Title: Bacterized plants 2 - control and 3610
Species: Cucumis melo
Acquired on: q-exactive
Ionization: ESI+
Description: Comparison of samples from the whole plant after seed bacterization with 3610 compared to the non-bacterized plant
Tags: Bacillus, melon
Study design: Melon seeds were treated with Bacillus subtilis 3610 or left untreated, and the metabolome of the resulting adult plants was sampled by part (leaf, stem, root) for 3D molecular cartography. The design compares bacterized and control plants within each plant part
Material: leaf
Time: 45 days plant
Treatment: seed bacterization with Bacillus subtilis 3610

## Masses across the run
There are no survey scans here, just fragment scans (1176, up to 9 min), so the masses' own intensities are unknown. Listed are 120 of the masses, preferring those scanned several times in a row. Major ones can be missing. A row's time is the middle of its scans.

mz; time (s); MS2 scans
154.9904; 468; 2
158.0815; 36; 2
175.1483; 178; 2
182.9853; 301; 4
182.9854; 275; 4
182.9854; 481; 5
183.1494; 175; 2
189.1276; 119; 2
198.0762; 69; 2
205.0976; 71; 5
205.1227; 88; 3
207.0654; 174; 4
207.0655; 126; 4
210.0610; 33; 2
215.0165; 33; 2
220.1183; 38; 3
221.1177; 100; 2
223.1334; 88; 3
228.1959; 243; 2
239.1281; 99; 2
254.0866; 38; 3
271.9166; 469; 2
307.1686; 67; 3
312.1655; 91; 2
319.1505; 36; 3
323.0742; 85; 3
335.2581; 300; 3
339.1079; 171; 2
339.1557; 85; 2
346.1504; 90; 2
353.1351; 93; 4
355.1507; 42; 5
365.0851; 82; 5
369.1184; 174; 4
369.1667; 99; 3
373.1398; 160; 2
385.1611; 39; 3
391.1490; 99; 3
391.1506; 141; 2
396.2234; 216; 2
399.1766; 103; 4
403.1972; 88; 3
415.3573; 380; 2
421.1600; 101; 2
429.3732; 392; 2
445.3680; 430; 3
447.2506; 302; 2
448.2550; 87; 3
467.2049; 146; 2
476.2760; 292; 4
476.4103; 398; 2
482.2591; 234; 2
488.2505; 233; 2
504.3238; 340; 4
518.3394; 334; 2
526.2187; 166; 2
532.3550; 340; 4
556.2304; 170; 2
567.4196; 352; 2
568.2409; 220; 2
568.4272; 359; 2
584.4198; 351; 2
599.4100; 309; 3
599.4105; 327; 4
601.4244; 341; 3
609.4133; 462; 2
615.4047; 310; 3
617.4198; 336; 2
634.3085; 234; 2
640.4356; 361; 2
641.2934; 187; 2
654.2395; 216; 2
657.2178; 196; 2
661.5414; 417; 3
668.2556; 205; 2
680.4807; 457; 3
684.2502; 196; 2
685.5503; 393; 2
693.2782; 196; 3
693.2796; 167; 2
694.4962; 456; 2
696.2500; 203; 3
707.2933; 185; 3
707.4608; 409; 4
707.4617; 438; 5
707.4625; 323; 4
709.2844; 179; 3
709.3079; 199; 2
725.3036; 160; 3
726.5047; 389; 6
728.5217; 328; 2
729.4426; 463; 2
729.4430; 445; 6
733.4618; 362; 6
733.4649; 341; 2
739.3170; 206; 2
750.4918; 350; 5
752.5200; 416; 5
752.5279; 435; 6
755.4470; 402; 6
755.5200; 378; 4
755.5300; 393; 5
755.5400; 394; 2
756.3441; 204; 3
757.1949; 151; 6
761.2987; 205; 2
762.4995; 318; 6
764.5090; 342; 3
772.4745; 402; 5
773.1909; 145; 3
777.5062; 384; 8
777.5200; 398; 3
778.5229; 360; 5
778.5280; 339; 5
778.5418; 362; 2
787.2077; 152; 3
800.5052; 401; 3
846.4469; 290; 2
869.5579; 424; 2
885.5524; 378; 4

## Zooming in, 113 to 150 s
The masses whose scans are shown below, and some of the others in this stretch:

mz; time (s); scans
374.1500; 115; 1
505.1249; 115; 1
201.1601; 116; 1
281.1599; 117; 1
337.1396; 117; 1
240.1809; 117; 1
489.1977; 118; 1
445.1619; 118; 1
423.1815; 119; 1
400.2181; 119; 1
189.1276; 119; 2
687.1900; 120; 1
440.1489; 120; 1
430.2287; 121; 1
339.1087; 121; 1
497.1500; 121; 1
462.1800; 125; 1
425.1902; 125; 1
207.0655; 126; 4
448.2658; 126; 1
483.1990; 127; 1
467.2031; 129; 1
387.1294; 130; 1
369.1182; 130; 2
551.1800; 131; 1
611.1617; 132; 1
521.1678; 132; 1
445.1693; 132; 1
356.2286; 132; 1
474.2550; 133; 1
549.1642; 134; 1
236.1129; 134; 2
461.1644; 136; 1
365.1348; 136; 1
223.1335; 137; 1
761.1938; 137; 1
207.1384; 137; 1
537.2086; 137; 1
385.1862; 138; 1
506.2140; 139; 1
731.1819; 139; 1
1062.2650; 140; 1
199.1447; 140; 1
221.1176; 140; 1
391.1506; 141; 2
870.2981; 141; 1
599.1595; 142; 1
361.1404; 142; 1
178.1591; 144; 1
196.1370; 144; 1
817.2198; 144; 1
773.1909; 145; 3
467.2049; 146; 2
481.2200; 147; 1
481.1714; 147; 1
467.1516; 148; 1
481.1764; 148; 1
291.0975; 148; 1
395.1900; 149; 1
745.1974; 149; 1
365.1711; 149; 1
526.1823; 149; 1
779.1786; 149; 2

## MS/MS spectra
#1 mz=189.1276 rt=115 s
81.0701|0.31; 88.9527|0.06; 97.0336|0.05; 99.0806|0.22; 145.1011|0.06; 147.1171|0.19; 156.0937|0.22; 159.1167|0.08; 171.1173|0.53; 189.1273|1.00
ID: Ion formula C13H17O+; adduct and structure open.
Assigned peaks:
189.1273 = precursor
171.1173 = C13H15+
159.1167 = C12H15+
156.0937 = C12H12+•
147.1171 = C11H15+
145.1011 = C11H13+
99.0806 = C6H11O+
81.0701 = C6H9+

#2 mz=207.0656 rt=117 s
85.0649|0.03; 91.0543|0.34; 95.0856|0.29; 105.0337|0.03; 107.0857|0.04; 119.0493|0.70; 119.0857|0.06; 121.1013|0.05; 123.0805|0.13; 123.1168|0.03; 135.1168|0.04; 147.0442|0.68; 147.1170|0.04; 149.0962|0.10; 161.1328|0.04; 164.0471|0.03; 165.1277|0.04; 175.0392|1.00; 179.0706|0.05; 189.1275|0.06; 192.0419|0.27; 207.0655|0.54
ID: Ion formula C11H11O4+; adduct and structure open.
Assigned peaks:
207.0655 = precursor
192.0419 = C10H8O4+•
179.0706 = C10H11O3+
175.0392 = C10H7O3+
147.0442 = C9H7O2+
123.0805 = C8H11O+
119.0857 = C9H11+
119.0493 = C8H7O+
107.0857 = C8H11+
91.0543 = C7H7+

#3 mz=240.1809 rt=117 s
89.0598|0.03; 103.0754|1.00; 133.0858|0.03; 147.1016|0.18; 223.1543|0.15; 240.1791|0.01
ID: C10H22O5, seen as [M+NH4]+; assigned to Tetraglyme, COCCOCCOCCOCCOC.
Assigned peaks:
240.1791 = precursor
223.1543 = C10H23O5+
147.1016 = C7H15O3+ (piece *CCOCCOCCOC)
103.0754 = C5H11O2+ (piece *CCOCCOC)
Structure candidates for C10H22O5 [M+NH4]+, most likely first:
Tetraglyme, COCCOCCOCCOCCOC: 97%
other: 3%

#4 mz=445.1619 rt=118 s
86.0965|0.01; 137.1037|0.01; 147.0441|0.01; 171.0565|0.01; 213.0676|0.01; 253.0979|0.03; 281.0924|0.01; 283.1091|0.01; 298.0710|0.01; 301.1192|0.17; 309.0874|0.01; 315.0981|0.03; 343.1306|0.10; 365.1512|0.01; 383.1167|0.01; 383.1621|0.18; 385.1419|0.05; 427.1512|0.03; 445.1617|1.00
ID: Likely formula C17H30N2O8S ([M+Na]+, ion C17H30N2NaO8S+). Another ion of the same compound would help confirm this.
Assigned peaks:
445.1617 = precursor
427.1512 = C17H28N2NaO7S+
383.1621 = C16H28N2NaO5S+
365.1512 = C16H26N2NaO4S+
343.1306 = C13H24N2NaO5S+
315.0981 = C11H20N2NaO5S+
283.1091 = C11H20N2NaO3S+
253.0979 = C10H18N2NaO2S+

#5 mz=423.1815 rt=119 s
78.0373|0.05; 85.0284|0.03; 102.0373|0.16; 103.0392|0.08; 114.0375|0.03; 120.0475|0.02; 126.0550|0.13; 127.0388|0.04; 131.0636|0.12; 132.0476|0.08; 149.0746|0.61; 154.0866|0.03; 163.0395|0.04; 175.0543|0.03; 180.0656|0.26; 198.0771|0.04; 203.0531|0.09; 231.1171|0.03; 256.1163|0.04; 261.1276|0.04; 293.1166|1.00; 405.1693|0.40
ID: Elutes with scan 4, and together they fit one molecule, C17H30N2O8S, as [M+Na]+ there and [M+H]+ here. So this ion is probably C17H31N2O8S+.
Assigned peaks:
405.1693 = C17H29N2O7S+
293.1166 = C11H21N2O5S+
203.0531 = C12H11OS+
198.0771 = C9H12NO4+
180.0656 = C9H10NO3+
149.0746 = C5H13N2OS+
132.0476 = C5H10NOS+
131.0636 = C5H11N2S+
126.0550 = C6H8NO2+
103.0392 = C4H7O3+
102.0373 = C4H8NS+
78.0373 = C2H8NS+
Structure candidates for C17H30N2O8S [M+H]+, most likely first:
CC(C)(CO)C(O)C(=O)NCCC(=O)NCCSC(=O)CC(O)CCC(=O)O: 11%
CC(O)(CC(=O)O)CC(=O)SCCNC(=O)CCNC(=O)C(O)C(C)(C)CO (in silico): 5%
other: 84%

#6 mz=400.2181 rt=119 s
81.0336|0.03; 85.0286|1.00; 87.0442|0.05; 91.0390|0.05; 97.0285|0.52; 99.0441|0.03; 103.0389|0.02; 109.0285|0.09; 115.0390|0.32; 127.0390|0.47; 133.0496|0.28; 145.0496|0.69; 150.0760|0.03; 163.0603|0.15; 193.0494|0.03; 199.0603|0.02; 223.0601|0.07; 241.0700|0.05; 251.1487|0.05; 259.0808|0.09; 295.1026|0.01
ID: Likely formula C16H30O10 ([M+NH4]+, ion C16H34NO10+). Class: Fatty Acyls.
Assigned peaks:
251.1487 = C11H23O6+
163.0603 = C6H11O5+
145.0496 = C6H9O4+
133.0496 = C5H9O4+
127.0390 = C6H7O3+
115.0390 = C5H7O3+
109.0285 = C6H5O2+
97.0285 = C5H5O2+
91.0390 = C3H7O3+
87.0442 = C4H7O2+
85.0286 = C4H5O2+
Structure candidates for C16H30O10 [M+NH4]+, most likely first:
CC(C)CCOC1OC(COC2OCC(O)C(O)C2O)C(O)C(O)C1O: 10%
CCCCCOC1OC(COC2OCC(O)C(O)C2O)C(O)C(O)C1O (in silico): 8%
other: 82%

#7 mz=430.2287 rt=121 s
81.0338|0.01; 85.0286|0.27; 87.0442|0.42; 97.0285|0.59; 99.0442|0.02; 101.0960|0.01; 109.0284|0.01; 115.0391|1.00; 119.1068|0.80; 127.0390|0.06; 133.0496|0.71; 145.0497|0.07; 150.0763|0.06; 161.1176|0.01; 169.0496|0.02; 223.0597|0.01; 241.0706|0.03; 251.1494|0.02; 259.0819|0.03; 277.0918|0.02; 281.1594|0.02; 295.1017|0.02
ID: Likely formula C17H32O11 ([M+NH4]+, ion C17H36NO11+).
Assigned peaks:
150.0763 = C5H12NO4+
145.0497 = C6H9O4+
133.0496 = C5H9O4+
127.0390 = C6H7O3+
119.1068 = C6H15O2+
115.0391 = C5H7O3+
97.0285 = C5H5O2+
87.0442 = C4H7O2+
85.0286 = C4H5O2+

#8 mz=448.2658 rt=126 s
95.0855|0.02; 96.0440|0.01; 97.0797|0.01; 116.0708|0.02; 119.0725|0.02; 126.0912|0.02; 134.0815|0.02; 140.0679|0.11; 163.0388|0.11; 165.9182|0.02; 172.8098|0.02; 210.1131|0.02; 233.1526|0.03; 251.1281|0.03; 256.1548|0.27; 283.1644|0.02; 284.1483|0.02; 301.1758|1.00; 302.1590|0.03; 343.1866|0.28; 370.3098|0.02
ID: Tentative formulas, best first: C20H38N3O8+, score 0.18.

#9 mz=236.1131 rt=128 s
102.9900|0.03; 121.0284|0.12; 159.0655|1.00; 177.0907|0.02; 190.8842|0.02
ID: Tentatively triacetin, CC(=O)OCC(COC(C)=O)OC(C)=O or a related isomer (C9H14O6, [M+NH4]+).
Assigned peaks:
159.0655 = C7H11O4+
121.0284 = C7H5O2+
Structure candidates for C9H14O6 [M+NH4]+, most likely first:
triacetin, CC(=O)OCC(COC(C)=O)OC(C)=O: 41%
other: 59%

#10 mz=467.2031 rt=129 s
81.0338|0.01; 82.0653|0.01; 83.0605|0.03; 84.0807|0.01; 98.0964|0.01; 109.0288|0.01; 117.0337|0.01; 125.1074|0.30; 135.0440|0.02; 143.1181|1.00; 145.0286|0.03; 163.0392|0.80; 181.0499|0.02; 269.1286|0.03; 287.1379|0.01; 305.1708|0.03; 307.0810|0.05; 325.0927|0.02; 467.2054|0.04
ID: Ion formula probably C22H31N2O9+.
Assigned peaks:
467.2054 = precursor
307.0810 = C15H15O7+
163.0392 = C9H7O3+
143.1181 = C7H15N2O+
125.1074 = C7H13N2+

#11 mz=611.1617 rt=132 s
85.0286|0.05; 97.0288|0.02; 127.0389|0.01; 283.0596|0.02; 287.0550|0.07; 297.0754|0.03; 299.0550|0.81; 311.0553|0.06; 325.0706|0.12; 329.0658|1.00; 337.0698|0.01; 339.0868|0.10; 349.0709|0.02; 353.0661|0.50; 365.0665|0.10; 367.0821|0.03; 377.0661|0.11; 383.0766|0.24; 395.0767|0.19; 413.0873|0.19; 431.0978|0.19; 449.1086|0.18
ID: Ion formula C27H31O16+; adduct and structure open. Class: Flavonoids.
Assigned peaks:
449.1086 = C21H21O11+
431.0978 = C21H19O10+
413.0873 = C21H17O9+
383.0766 = C20H15O8+
353.0661 = C19H13O7+
339.0868 = C19H15O6+
329.0658 = C17H13O7+
325.0706 = C18H13O6+
311.0553 = C17H11O6+
299.0550 = C16H11O6+
287.0550 = C15H11O6+
85.0286 = C4H5O2+

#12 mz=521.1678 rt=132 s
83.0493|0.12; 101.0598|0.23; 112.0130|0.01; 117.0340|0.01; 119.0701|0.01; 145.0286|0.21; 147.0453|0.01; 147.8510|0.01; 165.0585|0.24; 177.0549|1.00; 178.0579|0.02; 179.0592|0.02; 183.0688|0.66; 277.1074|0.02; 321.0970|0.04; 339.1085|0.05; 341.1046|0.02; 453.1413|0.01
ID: By mass alone: 101.0598 C5H9O2+, 83.0493 C5H7O+.

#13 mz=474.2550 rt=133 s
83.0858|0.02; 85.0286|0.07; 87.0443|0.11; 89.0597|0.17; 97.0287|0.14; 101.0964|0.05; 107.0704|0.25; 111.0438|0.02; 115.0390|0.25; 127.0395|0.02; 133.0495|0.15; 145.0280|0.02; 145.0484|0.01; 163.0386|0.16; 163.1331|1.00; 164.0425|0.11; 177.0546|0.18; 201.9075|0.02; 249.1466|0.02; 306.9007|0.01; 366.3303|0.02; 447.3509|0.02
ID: Likely formula C19H36O12 ([M+NH4]+, ion C19H40NO12+). Class: Organooxygen compounds.
Assigned peaks:
177.0546 = C10H9O3+
163.1331 = C8H19O3+
163.0386 = C9H7O3+
133.0495 = C5H9O4+
115.0390 = C5H7O3+
107.0704 = C4H11O3+
101.0964 = C6H13O+
97.0287 = C5H5O2+
89.0597 = C4H9O2+
87.0443 = C4H7O2+
85.0286 = C4H5O2+

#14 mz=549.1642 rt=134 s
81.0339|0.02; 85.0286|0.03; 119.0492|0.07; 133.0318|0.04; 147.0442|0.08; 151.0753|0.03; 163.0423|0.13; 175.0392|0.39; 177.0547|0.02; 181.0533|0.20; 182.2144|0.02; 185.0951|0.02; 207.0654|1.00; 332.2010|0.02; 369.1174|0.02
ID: Ion formula probably C23H33O13S+.
Assigned peaks:
207.0654 = C11H11O4+
181.0533 = C6H13O4S+
175.0392 = C10H7O3+
163.0423 = C6H11O3S+
147.0442 = C9H7O2+
119.0492 = C8H7O+

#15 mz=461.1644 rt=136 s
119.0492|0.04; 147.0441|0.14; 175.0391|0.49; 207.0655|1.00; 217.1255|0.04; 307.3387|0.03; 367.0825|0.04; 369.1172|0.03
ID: Tentative formulas, best first: C24H29O7S+, score 0.38.

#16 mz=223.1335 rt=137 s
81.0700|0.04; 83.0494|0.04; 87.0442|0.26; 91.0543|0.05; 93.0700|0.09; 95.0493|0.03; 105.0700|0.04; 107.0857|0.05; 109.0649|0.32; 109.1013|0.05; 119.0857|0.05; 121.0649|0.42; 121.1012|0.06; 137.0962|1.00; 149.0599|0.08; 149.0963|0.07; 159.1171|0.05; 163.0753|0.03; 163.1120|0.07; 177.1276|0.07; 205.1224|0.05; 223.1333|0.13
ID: Ion formula C13H19O3+; adduct and structure open.
Assigned peaks:
223.1333 = precursor
205.1224 = C13H17O2+
177.1276 = C12H17O+
163.1120 = C11H15O+
159.1171 = C12H15+
149.0963 = C10H13O+
149.0599 = C9H9O2+
137.0962 = C9H13O+
121.1012 = C9H13+
121.0649 = C8H9O+
119.0857 = C9H11+
109.1013 = C8H13+
109.0649 = C7H9O+
107.0857 = C8H11+
105.0700 = C8H9+
93.0700 = C7H9+
91.0543 = C7H7+
87.0442 = C4H7O2+
83.0494 = C5H7O+
81.0700 = C6H9+

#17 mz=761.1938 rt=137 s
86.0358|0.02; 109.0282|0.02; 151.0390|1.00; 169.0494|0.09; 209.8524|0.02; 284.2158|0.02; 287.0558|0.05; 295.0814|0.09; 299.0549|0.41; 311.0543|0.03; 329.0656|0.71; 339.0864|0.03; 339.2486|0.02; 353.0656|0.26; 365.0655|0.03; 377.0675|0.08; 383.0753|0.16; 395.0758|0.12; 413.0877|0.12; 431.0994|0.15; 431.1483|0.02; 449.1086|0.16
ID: Likely formula C35H36O19 ([M+H]+, ion C35H37O19+). Class: Flavonoids.
Assigned peaks:
449.1086 = C21H21O11+
431.0994 = C21H19O10+
413.0877 = C21H17O9+
395.0758 = C21H15O8+
383.0753 = C20H15O8+
377.0675 = C21H13O7+
353.0656 = C19H13O7+
329.0656 = C17H13O7+
299.0549 = C16H11O6+
295.0814 = C14H15O7+
287.0558 = C15H11O6+
169.0494 = C8H9O4+
151.0390 = C8H7O3+
Structure candidates for C35H36O19 [M+H]+, most likely first:
COc1cc(C(=O)OCC2OC(OC3C(c4c(O)cc5oc(-c6ccc(O)c(O)c6)cc(=O)c5c4O)OC(CO)C(O)C3O)C(O)C(O)C2O)ccc1O (in silico): 16%
COc1cc(C(=O)OCC2OC(Oc3cc4oc(-c5ccc(O)c(O)c5)cc(=O)c4c(O)c3C3OC(CO)C(O)C(O)C3O)C(O)C(O)C2O)ccc1O (in silico): 6%
other: 78%

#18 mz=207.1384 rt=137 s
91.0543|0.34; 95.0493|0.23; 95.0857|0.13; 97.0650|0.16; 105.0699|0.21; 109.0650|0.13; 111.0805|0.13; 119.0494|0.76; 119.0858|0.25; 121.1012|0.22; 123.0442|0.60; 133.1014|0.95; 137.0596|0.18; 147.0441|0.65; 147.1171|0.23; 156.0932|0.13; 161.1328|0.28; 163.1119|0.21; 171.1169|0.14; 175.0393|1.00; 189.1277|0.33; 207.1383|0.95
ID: Ion formula C13H19O2+; adduct and structure open.
Assigned peaks:
207.1383 = precursor
189.1277 = C13H17O+
171.1169 = C13H15+
163.1119 = C11H15O+
161.1328 = C12H17+
156.0932 = C12H12+•
147.1171 = C11H15+
137.0596 = C8H9O2+
133.1014 = C10H13+
123.0442 = C7H7O2+
121.1012 = C9H13+
119.0858 = C9H11+
119.0494 = C8H7O+
111.0805 = C7H11O+
109.0650 = C7H9O+
105.0699 = C8H9+
97.0650 = C6H9O+
95.0857 = C7H11+
95.0493 = C6H7O+
91.0543 = C7H7+

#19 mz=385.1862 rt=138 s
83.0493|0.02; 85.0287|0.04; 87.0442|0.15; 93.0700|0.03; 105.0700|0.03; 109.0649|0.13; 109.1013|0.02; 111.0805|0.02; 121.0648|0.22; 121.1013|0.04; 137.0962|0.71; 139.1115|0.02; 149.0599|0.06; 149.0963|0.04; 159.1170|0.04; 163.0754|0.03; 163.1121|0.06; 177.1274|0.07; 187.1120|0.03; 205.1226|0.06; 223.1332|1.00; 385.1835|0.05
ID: Likely formula C19H28O8 ([M+H]+, ion C19H29O8+).
Assigned peaks:
385.1835 = precursor
223.1332 = C13H19O3+
205.1226 = C13H17O2+
177.1274 = C12H17O+
163.1121 = C11H15O+
159.1170 = C12H15+
149.0599 = C9H9O2+
137.0962 = C9H13O+
121.0648 = C8H9O+
109.0649 = C7H9O+
87.0442 = C4H7O2+
Structure candidates for C19H28O8 [M+H]+, most likely first:
CC1=CC(=O)CC(C)(C)C1C=CC(=O)COC1OC(CO)C(O)C(O)C1O (in silico): 10%
Excoecarioside B, CC1C=CC2(O1)C(COC1OC(CO)C(O)C(O)C1O)=CC(=O)CC2(C)C: 7%
other: 83%

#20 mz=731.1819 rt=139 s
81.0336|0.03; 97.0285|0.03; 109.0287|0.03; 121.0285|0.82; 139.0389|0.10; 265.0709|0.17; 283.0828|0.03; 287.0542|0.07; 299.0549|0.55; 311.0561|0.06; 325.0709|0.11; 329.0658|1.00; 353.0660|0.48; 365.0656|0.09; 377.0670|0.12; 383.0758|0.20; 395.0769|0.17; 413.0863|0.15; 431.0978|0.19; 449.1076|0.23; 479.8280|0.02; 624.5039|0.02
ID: Likely formula C34H34O18 ([M+H]+, ion C34H35O18+).
Assigned peaks:
449.1076 = C21H21O11+
431.0978 = C21H19O10+
413.0863 = C21H17O9+
395.0769 = C21H15O8+
383.0758 = C20H15O8+
377.0670 = C21H13O7+
365.0656 = C20H13O7+
353.0660 = C19H13O7+
329.0658 = C17H13O7+
325.0709 = C18H13O6+
311.0561 = C17H11O6+
299.0549 = C16H11O6+
287.0542 = C15H11O6+
265.0709 = C13H13O6+
139.0389 = C7H7O3+
121.0285 = C7H5O2+

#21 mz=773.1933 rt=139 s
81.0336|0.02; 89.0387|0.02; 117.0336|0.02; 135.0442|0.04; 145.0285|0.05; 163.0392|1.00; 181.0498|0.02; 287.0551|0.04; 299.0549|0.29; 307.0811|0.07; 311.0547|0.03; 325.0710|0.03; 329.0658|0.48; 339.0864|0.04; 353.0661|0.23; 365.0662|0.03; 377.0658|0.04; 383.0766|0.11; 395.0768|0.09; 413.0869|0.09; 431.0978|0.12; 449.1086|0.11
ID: Likely formula C36H36O19 ([M+H]+, ion C36H37O19+).
Assigned peaks:
449.1086 = C21H21O11+
431.0978 = C21H19O10+
413.0869 = C21H17O9+
395.0768 = C21H15O8+
383.0766 = C20H15O8+
353.0661 = C19H13O7+
329.0658 = C17H13O7+
307.0811 = C15H15O7+
299.0549 = C16H11O6+
163.0392 = C9H7O3+
145.0285 = C9H5O2+
Structure candidates for C36H36O19 [M+H]+, most likely first:
O=C(C=Cc1ccc(O)c(O)c1)OCC1OC(OC2C(c3c(O)cc4oc(-c5ccc(O)c(O)c5)cc(=O)c4c3O)OC(CO)C(O)C2O)C(O)C(O)C1O (in silico): 14%
O=C(C=Cc1ccc(O)c(O)c1)OCC1OC(Oc2cc3oc(-c4ccc(O)c(O)c4)cc(=O)c3c(O)c2C2OC(CO)C(O)C(O)C2O)C(O)C(O)C1O (in silico): 6%
other: 80%

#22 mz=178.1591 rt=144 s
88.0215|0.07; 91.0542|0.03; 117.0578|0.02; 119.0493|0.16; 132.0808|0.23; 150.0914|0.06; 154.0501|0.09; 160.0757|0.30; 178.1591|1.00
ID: By mass alone: 91.0542 C7H7+.

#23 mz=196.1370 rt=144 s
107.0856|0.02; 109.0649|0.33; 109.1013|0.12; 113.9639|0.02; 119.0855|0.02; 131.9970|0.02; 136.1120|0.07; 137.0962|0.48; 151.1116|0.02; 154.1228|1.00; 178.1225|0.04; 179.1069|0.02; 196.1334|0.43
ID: Unassigned.

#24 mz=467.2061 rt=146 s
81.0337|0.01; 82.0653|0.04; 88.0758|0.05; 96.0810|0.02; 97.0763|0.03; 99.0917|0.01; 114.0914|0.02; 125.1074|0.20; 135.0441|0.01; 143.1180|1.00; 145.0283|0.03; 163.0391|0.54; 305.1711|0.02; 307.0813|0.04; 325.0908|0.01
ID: Ion formula probably C22H31N2O9+.
Assigned peaks:
163.0391 = C9H7O3+
143.1180 = C7H15N2O+
125.1074 = C7H13N2+
88.0758 = C4H10NO+
82.0653 = C5H8N+

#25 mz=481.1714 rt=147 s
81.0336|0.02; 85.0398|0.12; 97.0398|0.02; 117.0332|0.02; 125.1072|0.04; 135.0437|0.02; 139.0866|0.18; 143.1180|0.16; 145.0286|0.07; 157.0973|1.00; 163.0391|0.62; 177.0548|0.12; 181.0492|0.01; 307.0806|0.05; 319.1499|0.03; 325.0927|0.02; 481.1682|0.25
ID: By mass alone: 157.0973 C7H13N2O2+, 143.1180 C7H15N2O+, 139.0866 C7H11N2O+, 85.0398 C3H5N2O+.

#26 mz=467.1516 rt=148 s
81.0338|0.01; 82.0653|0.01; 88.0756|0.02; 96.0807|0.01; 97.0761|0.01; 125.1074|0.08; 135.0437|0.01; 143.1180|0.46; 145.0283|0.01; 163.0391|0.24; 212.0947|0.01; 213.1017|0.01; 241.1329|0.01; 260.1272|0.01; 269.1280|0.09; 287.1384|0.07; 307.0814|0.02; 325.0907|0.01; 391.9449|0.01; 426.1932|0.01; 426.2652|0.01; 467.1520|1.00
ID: Tentative formulas, best first: C17H27N2O13+, score 0.72. If right, neutral C17H26N2O13, [M+H]+. Assuming C17H27N2O13+: assigned product ions: 287.1384 C16H19N2O3+, 269.1280 C16H17N2O2+, 163.0391 C9H7O3+, 143.1180 C7H15N2O+, 125.1074 C7H13N2+.

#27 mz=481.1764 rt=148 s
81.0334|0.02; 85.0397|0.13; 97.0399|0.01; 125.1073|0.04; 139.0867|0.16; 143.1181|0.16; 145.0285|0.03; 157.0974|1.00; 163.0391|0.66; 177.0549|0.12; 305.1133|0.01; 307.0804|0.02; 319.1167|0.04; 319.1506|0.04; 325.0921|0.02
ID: By mass alone: 157.0974 C7H13N2O2+, 143.1181 C7H15N2O+, 139.0867 C7H11N2O+, 85.0397 C3H5N2O+. Tentative formulas, best first: C21H29N4O7S+, score 0.09.

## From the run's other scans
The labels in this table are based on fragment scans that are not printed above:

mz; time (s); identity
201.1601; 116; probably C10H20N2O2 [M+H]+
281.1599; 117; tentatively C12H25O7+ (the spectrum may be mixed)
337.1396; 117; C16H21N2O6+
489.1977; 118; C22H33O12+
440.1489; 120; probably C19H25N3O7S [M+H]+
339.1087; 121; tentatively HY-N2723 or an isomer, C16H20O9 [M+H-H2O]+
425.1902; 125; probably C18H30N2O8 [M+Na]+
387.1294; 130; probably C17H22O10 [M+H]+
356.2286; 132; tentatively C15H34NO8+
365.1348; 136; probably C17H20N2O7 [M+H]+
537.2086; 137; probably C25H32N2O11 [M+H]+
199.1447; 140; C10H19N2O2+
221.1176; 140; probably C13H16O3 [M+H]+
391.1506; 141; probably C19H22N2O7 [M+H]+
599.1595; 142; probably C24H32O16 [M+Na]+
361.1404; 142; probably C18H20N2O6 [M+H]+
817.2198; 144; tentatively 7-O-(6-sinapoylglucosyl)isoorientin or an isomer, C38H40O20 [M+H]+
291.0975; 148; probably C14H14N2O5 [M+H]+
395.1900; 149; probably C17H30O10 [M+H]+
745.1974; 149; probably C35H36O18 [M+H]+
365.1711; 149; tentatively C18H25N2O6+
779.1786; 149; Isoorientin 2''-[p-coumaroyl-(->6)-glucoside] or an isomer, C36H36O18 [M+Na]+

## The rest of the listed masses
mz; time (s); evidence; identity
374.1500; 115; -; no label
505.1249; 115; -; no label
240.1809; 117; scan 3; Tetraglyme, C10H22O5 [M+NH4]+, usually a lab contaminant
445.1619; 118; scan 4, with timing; probably [M+Na]+ of the molecule that gives 423.1815 (C17H30N2O8S)
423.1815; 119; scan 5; probably C17H30N2O8S [M+H]+
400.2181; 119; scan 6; probably C16H30O10 [M+NH4]+
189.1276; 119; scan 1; C13H17O+
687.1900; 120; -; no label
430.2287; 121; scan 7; probably C17H32O11 [M+NH4]+
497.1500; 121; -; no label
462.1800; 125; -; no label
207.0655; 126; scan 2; C11H11O4+
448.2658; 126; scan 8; no label
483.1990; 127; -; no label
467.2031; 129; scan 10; tentatively C22H31N2O9+
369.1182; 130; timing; probably [M+H-H2O]+ of the molecule that gives 387.1294 (C17H22O10)
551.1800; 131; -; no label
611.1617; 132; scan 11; C27H31O16+
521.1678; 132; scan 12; no label
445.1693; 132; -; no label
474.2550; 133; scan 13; probably C19H36O12 [M+NH4]+
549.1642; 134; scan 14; tentatively C23H33O13S+
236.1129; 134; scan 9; tentatively triacetin or an isomer, C9H14O6 [M+NH4]+
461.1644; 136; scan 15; no label
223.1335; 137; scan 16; C13H19O3+
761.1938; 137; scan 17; probably C35H36O19 [M+H]+
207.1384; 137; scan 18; C13H19O2+
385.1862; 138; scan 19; probably C19H28O8 [M+H]+
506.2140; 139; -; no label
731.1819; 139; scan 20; probably C34H34O18 [M+H]+
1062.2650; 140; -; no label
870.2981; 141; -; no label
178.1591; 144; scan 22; no label
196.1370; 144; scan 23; no label
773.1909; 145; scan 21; probably C36H36O19 [M+H]+
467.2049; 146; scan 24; tentatively C22H31N2O9+
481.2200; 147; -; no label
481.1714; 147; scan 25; no label
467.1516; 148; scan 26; no label
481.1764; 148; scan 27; no label
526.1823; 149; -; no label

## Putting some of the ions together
- At 119 s, 2 masses probably come from one molecule, C17H30N2O8S: 423.1815 [M+H]+ and 445.1619 [M+Na]+.
- At 130 s, 2 masses probably come from one molecule, C17H22O10: 387.1294 [M+H]+ and 369.1182 [M+H-H2O]+.